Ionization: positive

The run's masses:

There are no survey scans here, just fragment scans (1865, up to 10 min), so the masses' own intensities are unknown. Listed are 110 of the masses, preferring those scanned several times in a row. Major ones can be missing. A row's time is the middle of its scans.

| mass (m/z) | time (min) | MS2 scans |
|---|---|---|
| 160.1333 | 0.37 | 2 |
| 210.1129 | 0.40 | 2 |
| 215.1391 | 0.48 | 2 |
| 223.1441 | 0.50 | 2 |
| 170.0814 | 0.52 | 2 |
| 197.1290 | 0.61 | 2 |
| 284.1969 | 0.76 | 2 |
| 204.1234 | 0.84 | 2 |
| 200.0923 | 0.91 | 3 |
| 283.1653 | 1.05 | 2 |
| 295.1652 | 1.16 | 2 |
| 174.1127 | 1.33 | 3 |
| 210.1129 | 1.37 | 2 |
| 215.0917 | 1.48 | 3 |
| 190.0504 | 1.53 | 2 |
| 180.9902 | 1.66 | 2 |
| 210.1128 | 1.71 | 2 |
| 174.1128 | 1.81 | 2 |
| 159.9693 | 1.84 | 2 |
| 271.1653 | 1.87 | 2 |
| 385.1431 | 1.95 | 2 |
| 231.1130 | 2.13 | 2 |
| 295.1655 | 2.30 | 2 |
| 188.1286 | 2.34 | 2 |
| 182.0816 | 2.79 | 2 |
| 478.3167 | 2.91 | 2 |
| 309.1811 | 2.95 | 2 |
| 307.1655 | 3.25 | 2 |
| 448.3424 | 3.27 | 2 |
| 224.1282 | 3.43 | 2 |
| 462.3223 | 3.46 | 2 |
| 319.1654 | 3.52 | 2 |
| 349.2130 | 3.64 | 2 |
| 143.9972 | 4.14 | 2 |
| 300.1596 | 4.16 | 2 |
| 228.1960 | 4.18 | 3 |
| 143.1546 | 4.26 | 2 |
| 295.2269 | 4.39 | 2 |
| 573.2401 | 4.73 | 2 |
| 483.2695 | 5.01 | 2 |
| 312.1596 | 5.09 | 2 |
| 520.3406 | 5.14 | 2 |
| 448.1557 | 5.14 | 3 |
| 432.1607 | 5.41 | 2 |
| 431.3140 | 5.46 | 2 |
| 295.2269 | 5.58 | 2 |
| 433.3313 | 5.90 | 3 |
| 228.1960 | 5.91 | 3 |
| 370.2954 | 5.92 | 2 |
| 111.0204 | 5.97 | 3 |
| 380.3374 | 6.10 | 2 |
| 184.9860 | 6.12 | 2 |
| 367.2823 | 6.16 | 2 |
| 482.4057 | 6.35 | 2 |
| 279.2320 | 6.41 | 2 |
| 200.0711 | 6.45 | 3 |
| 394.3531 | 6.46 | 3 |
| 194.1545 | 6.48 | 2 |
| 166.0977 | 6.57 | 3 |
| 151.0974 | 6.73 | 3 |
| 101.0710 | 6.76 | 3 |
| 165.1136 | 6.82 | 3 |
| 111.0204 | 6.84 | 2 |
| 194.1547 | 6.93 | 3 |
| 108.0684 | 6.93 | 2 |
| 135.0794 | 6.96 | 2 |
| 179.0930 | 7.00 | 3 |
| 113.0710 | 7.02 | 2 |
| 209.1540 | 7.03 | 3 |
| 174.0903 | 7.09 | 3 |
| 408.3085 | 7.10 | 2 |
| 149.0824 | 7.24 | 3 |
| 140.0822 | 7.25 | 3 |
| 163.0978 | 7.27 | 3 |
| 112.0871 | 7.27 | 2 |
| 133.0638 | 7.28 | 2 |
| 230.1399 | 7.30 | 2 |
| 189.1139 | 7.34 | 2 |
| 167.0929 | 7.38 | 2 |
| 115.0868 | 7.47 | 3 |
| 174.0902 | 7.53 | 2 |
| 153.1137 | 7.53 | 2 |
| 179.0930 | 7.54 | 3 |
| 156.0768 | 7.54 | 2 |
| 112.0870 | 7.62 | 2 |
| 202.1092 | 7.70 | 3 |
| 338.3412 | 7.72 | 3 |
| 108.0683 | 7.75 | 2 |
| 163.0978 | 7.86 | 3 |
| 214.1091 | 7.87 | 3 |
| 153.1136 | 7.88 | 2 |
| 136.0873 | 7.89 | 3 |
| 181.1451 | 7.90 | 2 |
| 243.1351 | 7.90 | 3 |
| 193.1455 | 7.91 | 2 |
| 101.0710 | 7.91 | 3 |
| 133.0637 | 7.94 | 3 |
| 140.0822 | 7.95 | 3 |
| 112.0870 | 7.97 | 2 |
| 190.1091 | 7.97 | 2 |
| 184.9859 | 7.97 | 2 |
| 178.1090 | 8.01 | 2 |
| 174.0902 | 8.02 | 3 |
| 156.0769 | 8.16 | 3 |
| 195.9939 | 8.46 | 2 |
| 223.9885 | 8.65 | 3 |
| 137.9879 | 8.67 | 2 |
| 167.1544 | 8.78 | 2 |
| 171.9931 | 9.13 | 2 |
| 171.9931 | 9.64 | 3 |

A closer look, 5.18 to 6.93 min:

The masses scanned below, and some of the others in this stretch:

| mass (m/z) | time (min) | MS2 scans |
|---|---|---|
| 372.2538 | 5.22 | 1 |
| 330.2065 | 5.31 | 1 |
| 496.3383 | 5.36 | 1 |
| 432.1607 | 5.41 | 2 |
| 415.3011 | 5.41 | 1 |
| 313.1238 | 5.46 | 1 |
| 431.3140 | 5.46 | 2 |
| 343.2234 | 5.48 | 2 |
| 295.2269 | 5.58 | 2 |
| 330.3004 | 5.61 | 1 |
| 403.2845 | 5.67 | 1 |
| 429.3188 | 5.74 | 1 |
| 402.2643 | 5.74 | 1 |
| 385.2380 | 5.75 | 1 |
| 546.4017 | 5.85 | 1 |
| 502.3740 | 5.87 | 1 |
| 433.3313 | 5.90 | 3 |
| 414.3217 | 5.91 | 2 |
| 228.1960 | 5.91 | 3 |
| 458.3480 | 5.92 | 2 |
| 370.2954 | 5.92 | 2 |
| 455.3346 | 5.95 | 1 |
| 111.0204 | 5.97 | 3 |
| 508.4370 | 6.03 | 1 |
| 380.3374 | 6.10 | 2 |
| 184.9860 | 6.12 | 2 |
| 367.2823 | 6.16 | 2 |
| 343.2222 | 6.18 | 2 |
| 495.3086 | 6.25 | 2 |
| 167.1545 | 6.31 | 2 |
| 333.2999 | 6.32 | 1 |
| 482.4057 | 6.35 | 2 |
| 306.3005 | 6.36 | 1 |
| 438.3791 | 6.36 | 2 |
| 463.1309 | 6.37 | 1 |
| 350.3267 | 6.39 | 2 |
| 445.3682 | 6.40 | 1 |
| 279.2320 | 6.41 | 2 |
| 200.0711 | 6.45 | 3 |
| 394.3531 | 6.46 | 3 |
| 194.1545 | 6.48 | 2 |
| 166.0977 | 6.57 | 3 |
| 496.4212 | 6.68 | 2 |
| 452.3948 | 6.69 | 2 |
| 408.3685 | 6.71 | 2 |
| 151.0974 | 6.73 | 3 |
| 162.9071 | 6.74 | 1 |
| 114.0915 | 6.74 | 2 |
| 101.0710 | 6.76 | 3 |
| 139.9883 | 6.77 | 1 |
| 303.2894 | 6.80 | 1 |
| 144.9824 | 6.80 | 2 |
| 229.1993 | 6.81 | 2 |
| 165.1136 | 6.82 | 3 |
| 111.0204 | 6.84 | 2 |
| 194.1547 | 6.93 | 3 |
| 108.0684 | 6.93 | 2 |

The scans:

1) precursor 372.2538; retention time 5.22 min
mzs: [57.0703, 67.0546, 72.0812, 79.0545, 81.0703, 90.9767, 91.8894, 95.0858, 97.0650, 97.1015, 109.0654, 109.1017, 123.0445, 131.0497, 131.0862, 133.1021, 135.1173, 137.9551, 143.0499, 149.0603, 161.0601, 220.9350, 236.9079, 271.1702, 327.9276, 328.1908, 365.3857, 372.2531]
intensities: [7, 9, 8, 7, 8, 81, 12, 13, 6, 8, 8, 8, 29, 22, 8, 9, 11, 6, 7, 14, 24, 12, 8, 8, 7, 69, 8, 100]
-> Ion formula probably C23H34NO3+. Confidence 0.63.
Peak assignments:
372.2531 C23H34NO3+ (precursor)
328.1908 C20H26NO3+
271.1702 C18H23O2+
161.0601 C10H9O2+
149.0603 C9H9O2+
143.0499 C10H7O+
135.1173 C10H15+
133.1021 C10H13+
131.0862 C10H11+
131.0497 C9H7O+
123.0445 C7H7O2+
109.1017 C8H13+
109.0654 C7H9O+
97.1015 C7H13+
97.0650 C6H9O+
95.0858 C7H11+
81.0703 C6H9+
79.0545 C6H7+
72.0812 C4H10N+
67.0546 C5H7+
57.0703 C4H9+

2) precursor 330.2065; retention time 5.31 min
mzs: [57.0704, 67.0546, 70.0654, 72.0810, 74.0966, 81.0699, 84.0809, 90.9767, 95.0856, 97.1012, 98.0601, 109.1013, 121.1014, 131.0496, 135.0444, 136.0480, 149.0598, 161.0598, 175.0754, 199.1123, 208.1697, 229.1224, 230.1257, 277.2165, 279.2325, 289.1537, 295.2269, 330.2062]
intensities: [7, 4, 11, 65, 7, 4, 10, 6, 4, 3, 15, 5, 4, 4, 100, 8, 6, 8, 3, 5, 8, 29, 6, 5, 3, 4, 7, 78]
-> Composition C20H28NO3+; not identified further. Confidence 1.00. Likely class: Benzodioxoles.
Peak assignments:
330.2062 C20H28NO3+ (precursor)
229.1224 C15H17O2+
208.1697 C13H22NO+
199.1123 C14H15O+
161.0598 C10H9O2+
149.0598 C9H9O2+
135.0444 C8H7O2+
121.1014 C9H13+
109.1013 C8H13+
98.0601 C5H8NO+
95.0856 C7H11+
84.0809 C5H10N+
81.0699 C6H9+
74.0966 C4H12N+
72.0810 C4H10N+
70.0654 C4H8N+
67.0546 C5H7+
57.0704 C4H9+

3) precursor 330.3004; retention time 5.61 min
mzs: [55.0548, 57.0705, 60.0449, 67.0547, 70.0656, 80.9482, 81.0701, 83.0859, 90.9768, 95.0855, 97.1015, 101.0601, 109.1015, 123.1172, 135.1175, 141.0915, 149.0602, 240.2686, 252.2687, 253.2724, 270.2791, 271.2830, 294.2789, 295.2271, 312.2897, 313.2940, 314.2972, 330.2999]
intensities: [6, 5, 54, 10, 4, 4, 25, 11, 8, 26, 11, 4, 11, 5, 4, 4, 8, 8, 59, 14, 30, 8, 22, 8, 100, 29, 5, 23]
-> Ion C19H40NO3+, likely [M+H]+ of C19H39NO3; structure open. Confidence 0.97. Likely class: Sphingolipids.
Peak assignments:
330.2999 C19H40NO3+ (precursor)
312.2897 C19H38NO2+
294.2789 C19H36NO+
270.2791 C17H36NO+
252.2687 C17H34N+
240.2686 C16H34N+
141.0915 C8H13O2+
123.1172 C9H15+
109.1015 C8H13+
97.1015 C7H13+
95.0855 C7H11+
83.0859 C6H11+
81.0701 C6H9+
70.0656 C4H8N+
67.0547 C5H7+
60.0449 C2H6NO+
57.0705 C4H9+
55.0548 C4H7+

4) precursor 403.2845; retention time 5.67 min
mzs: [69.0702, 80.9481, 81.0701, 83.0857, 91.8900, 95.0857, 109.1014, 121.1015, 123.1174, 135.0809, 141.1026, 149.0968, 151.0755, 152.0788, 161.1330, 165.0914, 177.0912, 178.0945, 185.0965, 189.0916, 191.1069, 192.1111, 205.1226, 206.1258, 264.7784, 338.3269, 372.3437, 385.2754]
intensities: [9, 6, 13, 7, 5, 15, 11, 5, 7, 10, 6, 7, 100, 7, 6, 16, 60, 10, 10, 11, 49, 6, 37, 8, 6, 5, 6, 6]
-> Composition C25H39O4+; not identified further. Confidence 0.99. Likely class: Prenol lipids.
Peak assignments:
385.2754 C25H37O3+
205.1226 C13H17O2+
191.1069 C12H15O2+
189.0916 C12H13O2+
185.0965 C13H13O+
177.0912 C11H13O2+
165.0914 C10H13O2+
161.1330 C12H17+
151.0755 C9H11O2+
149.0968 C10H13O+
135.0809 C9H11O+
123.1174 C9H15+
121.1015 C9H13+
109.1014 C8H13+
95.0857 C7H11+
83.0857 C6H11+
81.0701 C6H9+
69.0702 C5H9+

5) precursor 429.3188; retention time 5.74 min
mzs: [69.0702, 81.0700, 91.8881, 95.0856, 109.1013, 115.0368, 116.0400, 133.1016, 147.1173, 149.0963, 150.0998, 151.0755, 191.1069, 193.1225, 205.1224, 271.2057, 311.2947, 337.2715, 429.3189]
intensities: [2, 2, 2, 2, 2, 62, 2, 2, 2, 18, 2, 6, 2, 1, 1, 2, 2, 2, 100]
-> Ion C22H46NaO6+, likely [M+Na]+ of C22H46O6; structure open. Confidence 0.91.
Peak assignments:
429.3189 C22H46NaO6+ (precursor)
151.0755 C9H11O2+
149.0963 C10H13O+
115.0368 C3H8NaO3+

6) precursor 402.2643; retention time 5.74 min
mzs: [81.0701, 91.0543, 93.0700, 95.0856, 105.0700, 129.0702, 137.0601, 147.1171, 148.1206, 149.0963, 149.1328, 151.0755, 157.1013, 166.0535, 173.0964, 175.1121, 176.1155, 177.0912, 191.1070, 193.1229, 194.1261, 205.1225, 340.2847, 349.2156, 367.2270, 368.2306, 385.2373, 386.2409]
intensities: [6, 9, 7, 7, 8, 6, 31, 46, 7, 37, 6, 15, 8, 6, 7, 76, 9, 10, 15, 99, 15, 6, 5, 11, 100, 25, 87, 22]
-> Composition C24H36NO4+; not identified further. Confidence 1.00.
Peak assignments:
385.2373 C24H33O4+
367.2270 C24H31O3+
349.2156 C24H29O2+
205.1225 C13H17O2+
193.1229 C12H17O2+
191.1070 C12H15O2+
177.0912 C11H13O2+
175.1121 C12H15O+
173.0964 C12H13O+
157.1013 C12H13+
151.0755 C9H11O2+
149.1328 C11H17+
149.0963 C10H13O+
147.1171 C11H15+
137.0601 C8H9O2+
129.0702 C10H9+
105.0700 C8H9+
95.0856 C7H11+
93.0700 C7H9+
91.0543 C7H7+
81.0701 C6H9+

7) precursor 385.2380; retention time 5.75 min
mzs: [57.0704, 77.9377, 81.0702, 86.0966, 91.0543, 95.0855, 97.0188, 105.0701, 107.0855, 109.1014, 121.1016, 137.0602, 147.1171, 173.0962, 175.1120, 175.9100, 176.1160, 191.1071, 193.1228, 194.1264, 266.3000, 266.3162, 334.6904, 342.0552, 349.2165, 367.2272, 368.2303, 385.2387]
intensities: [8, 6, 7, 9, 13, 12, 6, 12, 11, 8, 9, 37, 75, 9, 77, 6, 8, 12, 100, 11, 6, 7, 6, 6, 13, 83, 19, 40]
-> Composition C24H33O4+; not identified further. Confidence 1.00.
Peak assignments:
385.2387 C24H33O4+ (precursor)
367.2272 C24H31O3+
349.2165 C24H29O2+
193.1228 C12H17O2+
191.1071 C12H15O2+
175.1120 C12H15O+
173.0962 C12H13O+
147.1171 C11H15+
137.0602 C8H9O2+
121.1016 C9H13+
109.1014 C8H13+
107.0855 C8H11+
105.0701 C8H9+
95.0855 C7H11+
91.0543 C7H7+
81.0702 C6H9+
57.0704 C4H9+

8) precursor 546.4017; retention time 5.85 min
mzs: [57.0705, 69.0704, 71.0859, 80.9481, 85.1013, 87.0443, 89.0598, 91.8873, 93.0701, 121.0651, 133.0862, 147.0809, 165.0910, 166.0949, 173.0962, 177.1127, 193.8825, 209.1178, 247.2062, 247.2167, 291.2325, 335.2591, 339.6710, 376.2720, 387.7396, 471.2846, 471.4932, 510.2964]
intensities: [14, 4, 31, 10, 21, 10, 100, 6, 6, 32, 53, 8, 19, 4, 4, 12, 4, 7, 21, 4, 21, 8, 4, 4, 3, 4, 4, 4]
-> Ion C29H56NO8+, likely [M+NH4]+ of C29H52O8; structure open. Confidence 0.96. Likely class: Phenol ethers.
Structure candidates for C29H52O8 [M+NH4]+, most likely first:
0.49 CCCCCCCCCc1ccc(OCCOCCOCCOCCOCCOCCOCCO)cc1
0.06 CCCCCCC(C)(C)c1ccc(OCCOCCOCCOCCOCCOCCOCCO)cc1
0.05 CCC(C)CCC(CC)c1ccc(OCCOCCOCCOCCOCCOCCOCCO)cc1
0.03 CC(C)CCCCCCc1ccc(OCCOCCOCCOCCOCCOCCOCCO)cc1
0.37 other
Peak assignments:
291.2325 C19H31O2+
247.2062 C17H27O+
209.1178 C12H17O3+
165.0910 C10H13O2+
147.0809 C10H11O+
121.0651 C8H9O+
93.0701 C7H9+
87.0443 C4H7O2+
85.1013 C6H13+
71.0859 C5H11+
69.0704 C5H9+
57.0705 C4H9+

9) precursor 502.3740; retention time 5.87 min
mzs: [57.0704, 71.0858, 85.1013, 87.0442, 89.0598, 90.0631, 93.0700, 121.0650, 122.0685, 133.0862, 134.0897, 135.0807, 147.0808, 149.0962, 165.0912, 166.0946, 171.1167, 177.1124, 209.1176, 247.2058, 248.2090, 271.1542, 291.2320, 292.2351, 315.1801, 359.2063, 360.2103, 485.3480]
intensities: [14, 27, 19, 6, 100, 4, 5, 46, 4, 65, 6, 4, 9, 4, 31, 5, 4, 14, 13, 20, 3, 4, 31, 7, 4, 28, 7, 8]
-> Ion C27H52NO7+, likely [M+NH4]+ of C27H48O7; structure open. Confidence 0.98. Likely class: Benzene and substituted derivatives.
Structure candidates for C27H48O7 [M+NH4]+, most likely first:
0.21 CCCCCCC(C)(C)c1ccc(OCCOCCOCCOCCOCCOCCO)cc1
0.14 CCCCCCCCCc1ccc(OCCOCCOCCOCCOCCOCCO)cc1
0.65 other
Peak assignments:
485.3480 C27H49O7+
359.2063 C18H31O7+
247.2058 C17H27O+
209.1176 C12H17O3+
165.0912 C10H13O2+
149.0962 C10H13O+
147.0808 C10H11O+
121.0650 C8H9O+
93.0700 C7H9+
87.0442 C4H7O2+
85.1013 C6H13+
71.0858 C5H11+
57.0704 C4H9+

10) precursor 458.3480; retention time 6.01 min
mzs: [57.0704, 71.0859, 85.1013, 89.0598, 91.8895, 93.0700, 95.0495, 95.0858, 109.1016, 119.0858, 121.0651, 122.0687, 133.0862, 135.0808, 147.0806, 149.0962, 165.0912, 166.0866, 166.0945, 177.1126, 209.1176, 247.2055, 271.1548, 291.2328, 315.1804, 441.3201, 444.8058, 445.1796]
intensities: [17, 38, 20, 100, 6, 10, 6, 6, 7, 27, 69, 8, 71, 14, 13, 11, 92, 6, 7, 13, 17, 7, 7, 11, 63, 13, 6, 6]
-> Ion C25H48NO6+, likely [M+NH4]+ of C25H44O6; structure open. Confidence 0.96. Likely class: Benzene and substituted derivatives.
Structure candidates for C25H44O6 [M+NH4]+, most likely first:
0.28 CCCCCCC(C)(C)c1ccc(OCCOCCOCCOCCOCCO)cc1
0.14 CCCCCCCCCc1ccc(OCCOCCOCCOCCOCCO)cc1
0.58 other
Peak assignments:
315.1804 C16H27O6+
271.1548 C14H23O5+
247.2055 C17H27O+
209.1176 C12H17O3+
166.0866 C9H12NO2+
165.0912 C10H13O2+
149.0962 C10H13O+
147.0806 C10H11O+
135.0808 C9H11O+
121.0651 C8H9O+
119.0858 C9H11+
109.1016 C8H13+
95.0858 C7H11+
95.0495 C6H7O+
93.0700 C7H9+
85.1013 C6H13+
71.0859 C5H11+
57.0704 C4H9+

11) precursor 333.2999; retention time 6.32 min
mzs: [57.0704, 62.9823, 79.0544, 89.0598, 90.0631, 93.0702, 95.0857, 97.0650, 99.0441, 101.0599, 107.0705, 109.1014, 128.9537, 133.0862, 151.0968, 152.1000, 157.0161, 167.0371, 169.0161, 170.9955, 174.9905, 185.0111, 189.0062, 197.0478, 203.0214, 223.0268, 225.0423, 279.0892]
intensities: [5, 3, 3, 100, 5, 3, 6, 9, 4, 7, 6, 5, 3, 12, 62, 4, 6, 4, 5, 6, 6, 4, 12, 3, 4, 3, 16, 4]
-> Tentatively 2-[2-(2-tridecoxyethoxy)ethoxy]ethanol, CCCCCCCCCCCCCOCCOCCOCCO or a related isomer (C19H40O4, [M+H]+). Confidence 0.63. Likely class: Organooxygen compounds.
Peak assignments:
151.0968 C6H15O4+
109.1014 C8H13+
107.0705 C4H11O3+
101.0599 C5H9O2+
97.0650 C6H9O+
95.0857 C7H11+
57.0704 C4H9+

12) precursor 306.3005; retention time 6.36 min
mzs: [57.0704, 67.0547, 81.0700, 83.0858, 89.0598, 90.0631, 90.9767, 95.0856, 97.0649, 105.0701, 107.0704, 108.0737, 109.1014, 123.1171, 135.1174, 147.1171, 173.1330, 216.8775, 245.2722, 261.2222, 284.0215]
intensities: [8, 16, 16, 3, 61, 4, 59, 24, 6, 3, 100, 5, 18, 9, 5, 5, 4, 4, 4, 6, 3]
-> Tentatively 2-(2-tridecoxyethoxy)ethanol, CCCCCCCCCCCCCOCCOCCO or a related isomer (C17H36O3, [M+NH4]+). Confidence 0.50.
Structure candidates for C17H36O3 [M+NH4]+, most likely first:
0.39 2-(2-tridecoxyethoxy)ethanol, CCCCCCCCCCCCCOCCOCCO
0.61 other
Peak assignments:
135.1174 C10H15+
123.1171 C9H15+
109.1014 C8H13+
107.0704 C4H11O3+
97.0649 C6H9O+
95.0856 C7H11+
81.0700 C6H9+
67.0547 C5H7+
57.0704 C4H9+

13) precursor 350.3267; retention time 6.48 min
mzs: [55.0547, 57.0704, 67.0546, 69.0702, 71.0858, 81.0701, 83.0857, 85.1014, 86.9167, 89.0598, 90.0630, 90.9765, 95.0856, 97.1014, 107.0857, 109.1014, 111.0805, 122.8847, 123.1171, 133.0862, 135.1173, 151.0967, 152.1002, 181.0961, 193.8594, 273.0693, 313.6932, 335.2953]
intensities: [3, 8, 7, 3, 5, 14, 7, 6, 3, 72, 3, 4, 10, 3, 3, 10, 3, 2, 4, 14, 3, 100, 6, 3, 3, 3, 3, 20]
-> Elutes with scan 11, and the two masses fit one molecule, C19H40O4, as [M+H]+ there and [M+NH4]+ here. So this ion is probably C19H44NO4+.
Structure candidates for C19H40O4 [M+NH4]+, most likely first:
0.50 2-[2-(2-tridecoxyethoxy)ethoxy]ethanol, CCCCCCCCCCCCCOCCOCCOCCO
0.09 2-[2-(2-tridecan-2-yloxyethoxy)ethoxy]ethanol, CCCCCCCCCCCC(C)OCCOCCOCCO
0.41 other
Peak assignments:
151.0967 C6H15O4+
109.1014 C8H13+
95.0856 C7H11+
85.1014 C6H13+
83.0857 C6H11+
81.0701 C6H9+
71.0858 C5H11+
67.0546 C5H7+
57.0704 C4H9+

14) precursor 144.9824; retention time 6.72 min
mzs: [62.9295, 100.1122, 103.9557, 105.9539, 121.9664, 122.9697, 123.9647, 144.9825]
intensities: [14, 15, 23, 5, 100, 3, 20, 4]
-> Likely inorganic or metal-containing ion. Confidence 0.80.

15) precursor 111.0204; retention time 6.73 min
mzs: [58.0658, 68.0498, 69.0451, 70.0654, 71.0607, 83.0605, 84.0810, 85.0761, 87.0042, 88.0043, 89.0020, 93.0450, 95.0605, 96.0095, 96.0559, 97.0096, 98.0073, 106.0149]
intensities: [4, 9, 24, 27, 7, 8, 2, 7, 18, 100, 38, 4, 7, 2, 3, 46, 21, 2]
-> No annotation.

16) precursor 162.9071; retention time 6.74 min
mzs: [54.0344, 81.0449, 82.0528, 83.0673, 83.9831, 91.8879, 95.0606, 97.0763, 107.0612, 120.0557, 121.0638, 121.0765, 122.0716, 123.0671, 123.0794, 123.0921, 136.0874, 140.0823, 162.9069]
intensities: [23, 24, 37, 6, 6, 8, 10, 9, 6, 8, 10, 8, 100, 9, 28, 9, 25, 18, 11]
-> Not annotated.

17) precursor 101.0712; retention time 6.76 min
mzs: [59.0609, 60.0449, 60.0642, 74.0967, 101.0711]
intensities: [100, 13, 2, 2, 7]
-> Ion C4H9N2O+, likely [M+H]+ of C4H8N2O; structure open. Confidence 0.78.
Structure candidates for C4H8N2O [M+H]+, most likely first:
0.19 N-(1-aminoethenyl)acetamide, C=C(N)NC(C)=O
0.07 N-(methyliminomethyl)acetamide, CN=CNC(C)=O
0.74 other
Peak assignments:
101.0711 C4H9N2O+ (precursor)
60.0449 C2H6NO+
59.0609 C2H7N2+

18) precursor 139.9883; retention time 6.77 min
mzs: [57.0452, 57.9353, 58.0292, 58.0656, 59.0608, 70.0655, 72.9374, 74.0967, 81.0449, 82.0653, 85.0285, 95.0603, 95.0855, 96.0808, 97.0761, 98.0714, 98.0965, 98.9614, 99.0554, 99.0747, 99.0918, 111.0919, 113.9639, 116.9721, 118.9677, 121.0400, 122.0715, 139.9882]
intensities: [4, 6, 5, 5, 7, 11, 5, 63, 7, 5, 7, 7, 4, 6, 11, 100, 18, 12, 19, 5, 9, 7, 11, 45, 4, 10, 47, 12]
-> No confident match or formula.

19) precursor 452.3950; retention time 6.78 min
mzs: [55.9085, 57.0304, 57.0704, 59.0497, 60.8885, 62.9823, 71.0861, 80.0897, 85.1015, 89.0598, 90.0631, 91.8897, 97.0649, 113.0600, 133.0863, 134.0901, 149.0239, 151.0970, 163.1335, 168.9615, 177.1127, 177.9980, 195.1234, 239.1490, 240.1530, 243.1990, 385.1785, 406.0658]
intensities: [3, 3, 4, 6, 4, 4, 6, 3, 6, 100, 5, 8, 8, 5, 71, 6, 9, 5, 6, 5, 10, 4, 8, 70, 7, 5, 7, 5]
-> Likely CCCCCCCCCCCCCCOCCOCCOCCOCCOCCO or a close isomer (C24H50O6, [M+NH4]+). Confidence 0.72. Likely class: Organooxygen compounds.
Peak assignments:
239.1490 C10H23O6+
195.1234 C8H19O5+
163.1335 C8H19O3+
151.0970 C6H15O4+
113.0600 C6H9O2+
97.0649 C6H9O+
85.1015 C6H13+
71.0861 C5H11+
59.0497 C3H7O+
57.0704 C4H9+

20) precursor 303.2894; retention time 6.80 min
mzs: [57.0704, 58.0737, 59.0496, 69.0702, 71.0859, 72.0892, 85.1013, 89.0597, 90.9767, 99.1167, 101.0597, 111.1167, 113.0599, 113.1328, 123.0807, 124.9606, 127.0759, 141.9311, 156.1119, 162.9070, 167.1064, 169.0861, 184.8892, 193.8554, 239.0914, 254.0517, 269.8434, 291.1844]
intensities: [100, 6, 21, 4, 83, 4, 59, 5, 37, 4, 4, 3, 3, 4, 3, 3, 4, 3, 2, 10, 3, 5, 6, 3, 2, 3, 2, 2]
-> Tentatively 1-(1-dodecoxypropan-2-yloxy)propan-2-ol, CCCCCCCCCCCCOCC(C)OCC(C)O or a related isomer (C18H38O3, [M+H]+). Confidence 0.52. Likely class: Organooxygen compounds.
Peak assignments:
99.1167 C7H15+
85.1013 C6H13+
71.0859 C5H11+
69.0702 C5H9+
59.0496 C3H7O+
57.0704 C4H9+

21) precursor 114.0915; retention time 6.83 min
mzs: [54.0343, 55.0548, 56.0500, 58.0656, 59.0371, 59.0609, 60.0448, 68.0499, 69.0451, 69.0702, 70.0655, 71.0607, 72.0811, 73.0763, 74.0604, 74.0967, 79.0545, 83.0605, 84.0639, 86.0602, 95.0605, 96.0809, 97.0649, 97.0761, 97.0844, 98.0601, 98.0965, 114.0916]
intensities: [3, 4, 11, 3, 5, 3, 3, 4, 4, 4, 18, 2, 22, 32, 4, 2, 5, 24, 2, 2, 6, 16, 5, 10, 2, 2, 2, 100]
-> Ion C6H12NO+, likely [M+H]+ of C6H11NO; structure open. Confidence 0.77.
Peak assignments:
114.0916 C6H12NO+ (precursor)
98.0601 C5H8NO+
97.0649 C6H9O+
96.0809 C6H10N+
86.0602 C4H8NO+
79.0545 C6H7+
74.0604 C3H8NO+
72.0811 C4H10N+
70.0655 C4H8N+
69.0702 C5H9+
68.0499 C4H6N+
60.0448 C2H6NO+
58.0656 C3H8N+
56.0500 C3H6N+
55.0548 C4H7+
54.0343 C3H4N+

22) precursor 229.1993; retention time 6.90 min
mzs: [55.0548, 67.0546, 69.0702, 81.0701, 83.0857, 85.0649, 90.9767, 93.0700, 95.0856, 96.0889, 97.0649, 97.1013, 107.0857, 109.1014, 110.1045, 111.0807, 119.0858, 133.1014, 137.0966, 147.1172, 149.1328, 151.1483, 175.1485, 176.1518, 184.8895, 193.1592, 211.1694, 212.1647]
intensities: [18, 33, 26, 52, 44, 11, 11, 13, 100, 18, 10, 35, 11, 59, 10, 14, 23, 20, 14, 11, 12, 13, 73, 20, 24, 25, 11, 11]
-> Ion C13H26NO2+, likely [M+H]+ of C13H25NO2; structure open. What was isolated is the M+1 isotope of that ion. Confidence 0.80.

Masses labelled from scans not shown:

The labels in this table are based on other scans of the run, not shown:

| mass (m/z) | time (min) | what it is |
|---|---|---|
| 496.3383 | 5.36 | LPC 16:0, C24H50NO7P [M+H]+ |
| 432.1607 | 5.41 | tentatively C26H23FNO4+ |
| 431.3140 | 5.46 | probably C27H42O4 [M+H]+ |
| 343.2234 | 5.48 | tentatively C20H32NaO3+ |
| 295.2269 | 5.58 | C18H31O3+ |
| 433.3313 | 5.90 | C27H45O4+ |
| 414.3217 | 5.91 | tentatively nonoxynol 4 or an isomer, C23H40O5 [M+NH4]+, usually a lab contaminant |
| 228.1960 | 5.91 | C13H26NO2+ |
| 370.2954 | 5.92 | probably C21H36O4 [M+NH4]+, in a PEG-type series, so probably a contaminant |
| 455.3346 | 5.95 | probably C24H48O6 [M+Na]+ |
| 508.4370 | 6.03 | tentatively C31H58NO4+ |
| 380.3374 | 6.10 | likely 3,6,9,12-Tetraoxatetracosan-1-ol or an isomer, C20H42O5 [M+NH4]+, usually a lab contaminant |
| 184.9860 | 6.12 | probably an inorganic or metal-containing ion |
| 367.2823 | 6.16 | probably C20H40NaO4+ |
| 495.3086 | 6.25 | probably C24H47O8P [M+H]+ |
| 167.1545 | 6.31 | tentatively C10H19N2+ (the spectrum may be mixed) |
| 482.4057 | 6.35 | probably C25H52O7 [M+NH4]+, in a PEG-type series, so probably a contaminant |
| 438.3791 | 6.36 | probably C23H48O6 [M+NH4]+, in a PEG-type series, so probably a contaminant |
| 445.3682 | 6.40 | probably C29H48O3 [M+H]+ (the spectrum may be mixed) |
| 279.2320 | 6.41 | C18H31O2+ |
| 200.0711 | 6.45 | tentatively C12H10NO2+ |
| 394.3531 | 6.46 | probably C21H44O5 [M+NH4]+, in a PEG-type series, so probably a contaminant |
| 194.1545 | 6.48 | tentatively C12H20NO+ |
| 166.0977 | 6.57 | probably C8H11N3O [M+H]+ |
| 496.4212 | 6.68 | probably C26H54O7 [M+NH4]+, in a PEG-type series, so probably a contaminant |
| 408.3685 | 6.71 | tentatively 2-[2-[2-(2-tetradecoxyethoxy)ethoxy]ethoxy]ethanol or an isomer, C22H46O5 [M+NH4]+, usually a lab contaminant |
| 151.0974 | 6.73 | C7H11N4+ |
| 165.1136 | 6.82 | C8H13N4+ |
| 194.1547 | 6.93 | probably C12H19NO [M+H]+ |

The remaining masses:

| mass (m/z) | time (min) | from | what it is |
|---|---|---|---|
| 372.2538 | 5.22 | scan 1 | tentatively C23H34NO3+ |
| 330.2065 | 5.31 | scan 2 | C20H28NO3+ |
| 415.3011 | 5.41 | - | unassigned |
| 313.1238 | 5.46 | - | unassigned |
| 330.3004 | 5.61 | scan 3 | probably C19H39NO3 [M+H]+ |
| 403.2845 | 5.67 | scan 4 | C25H39O4+ |
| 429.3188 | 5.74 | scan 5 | probably C22H46O6 [M+Na]+ |
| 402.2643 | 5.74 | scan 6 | C24H36NO4+ |
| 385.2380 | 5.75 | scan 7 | C24H33O4+ |
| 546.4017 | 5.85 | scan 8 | probably C29H52O8 [M+NH4]+, in a PEG-type series, so probably a contaminant |
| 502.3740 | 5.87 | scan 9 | probably C27H48O7 [M+NH4]+, in a PEG-type series, so probably a contaminant |
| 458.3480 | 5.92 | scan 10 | probably C25H44O6 [M+NH4]+, in a PEG-type series, so probably a contaminant |
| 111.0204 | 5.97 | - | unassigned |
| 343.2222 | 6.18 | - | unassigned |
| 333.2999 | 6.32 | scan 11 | tentatively 2-[2-(2-tridecoxyethoxy)ethoxy]ethanol or an isomer, C19H40O4 [M+H]+, usually a lab contaminant |
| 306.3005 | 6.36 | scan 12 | tentatively 2-(2-tridecoxyethoxy)ethanol or an isomer, C17H36O3 [M+NH4]+, usually a lab contaminant |
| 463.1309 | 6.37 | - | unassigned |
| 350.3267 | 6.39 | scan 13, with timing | probably [M+NH4]+ of the molecule that gives 333.2999 (tentatively 2-[2-(2-tridecoxyethoxy)ethoxy]ethanol or an isomer), usually a lab contaminant |
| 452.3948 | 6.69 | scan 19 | likely CCCCCCCCCCCCCCOCCOCCOCCOCCOCCO or an isomer, C24H50O6 [M+NH4]+, usually a lab contaminant |
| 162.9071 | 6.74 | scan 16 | unassigned |
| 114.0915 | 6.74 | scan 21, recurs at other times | probably C6H11NO [M+H]+ (perhaps background, or a peak's tail) |
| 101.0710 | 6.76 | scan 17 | probably C4H8N2O [M+H]+ |
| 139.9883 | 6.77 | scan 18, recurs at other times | unassigned (perhaps background, or a peak's tail) |
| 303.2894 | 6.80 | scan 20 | tentatively 1-(1-dodecoxypropan-2-yloxy)propan-2-ol or an isomer, C18H38O3 [M+H]+, usually a lab contaminant |
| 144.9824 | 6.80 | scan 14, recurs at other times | probably an inorganic or metal-containing ion (perhaps background, or a peak's tail) |
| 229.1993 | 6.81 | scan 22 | perhaps an isotope peak of C13H26NO2+ |
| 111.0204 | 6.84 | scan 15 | unassigned |
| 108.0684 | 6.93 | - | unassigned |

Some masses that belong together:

- At 6.32 min, 2 masses probably come from one molecule, tentatively 2-[2-(2-tridecoxyethoxy)ethoxy]ethanol or an isomer (C19H40O4), usually a lab contaminant: 333.2999 [M+H]+ and 350.3267 [M+NH4]+.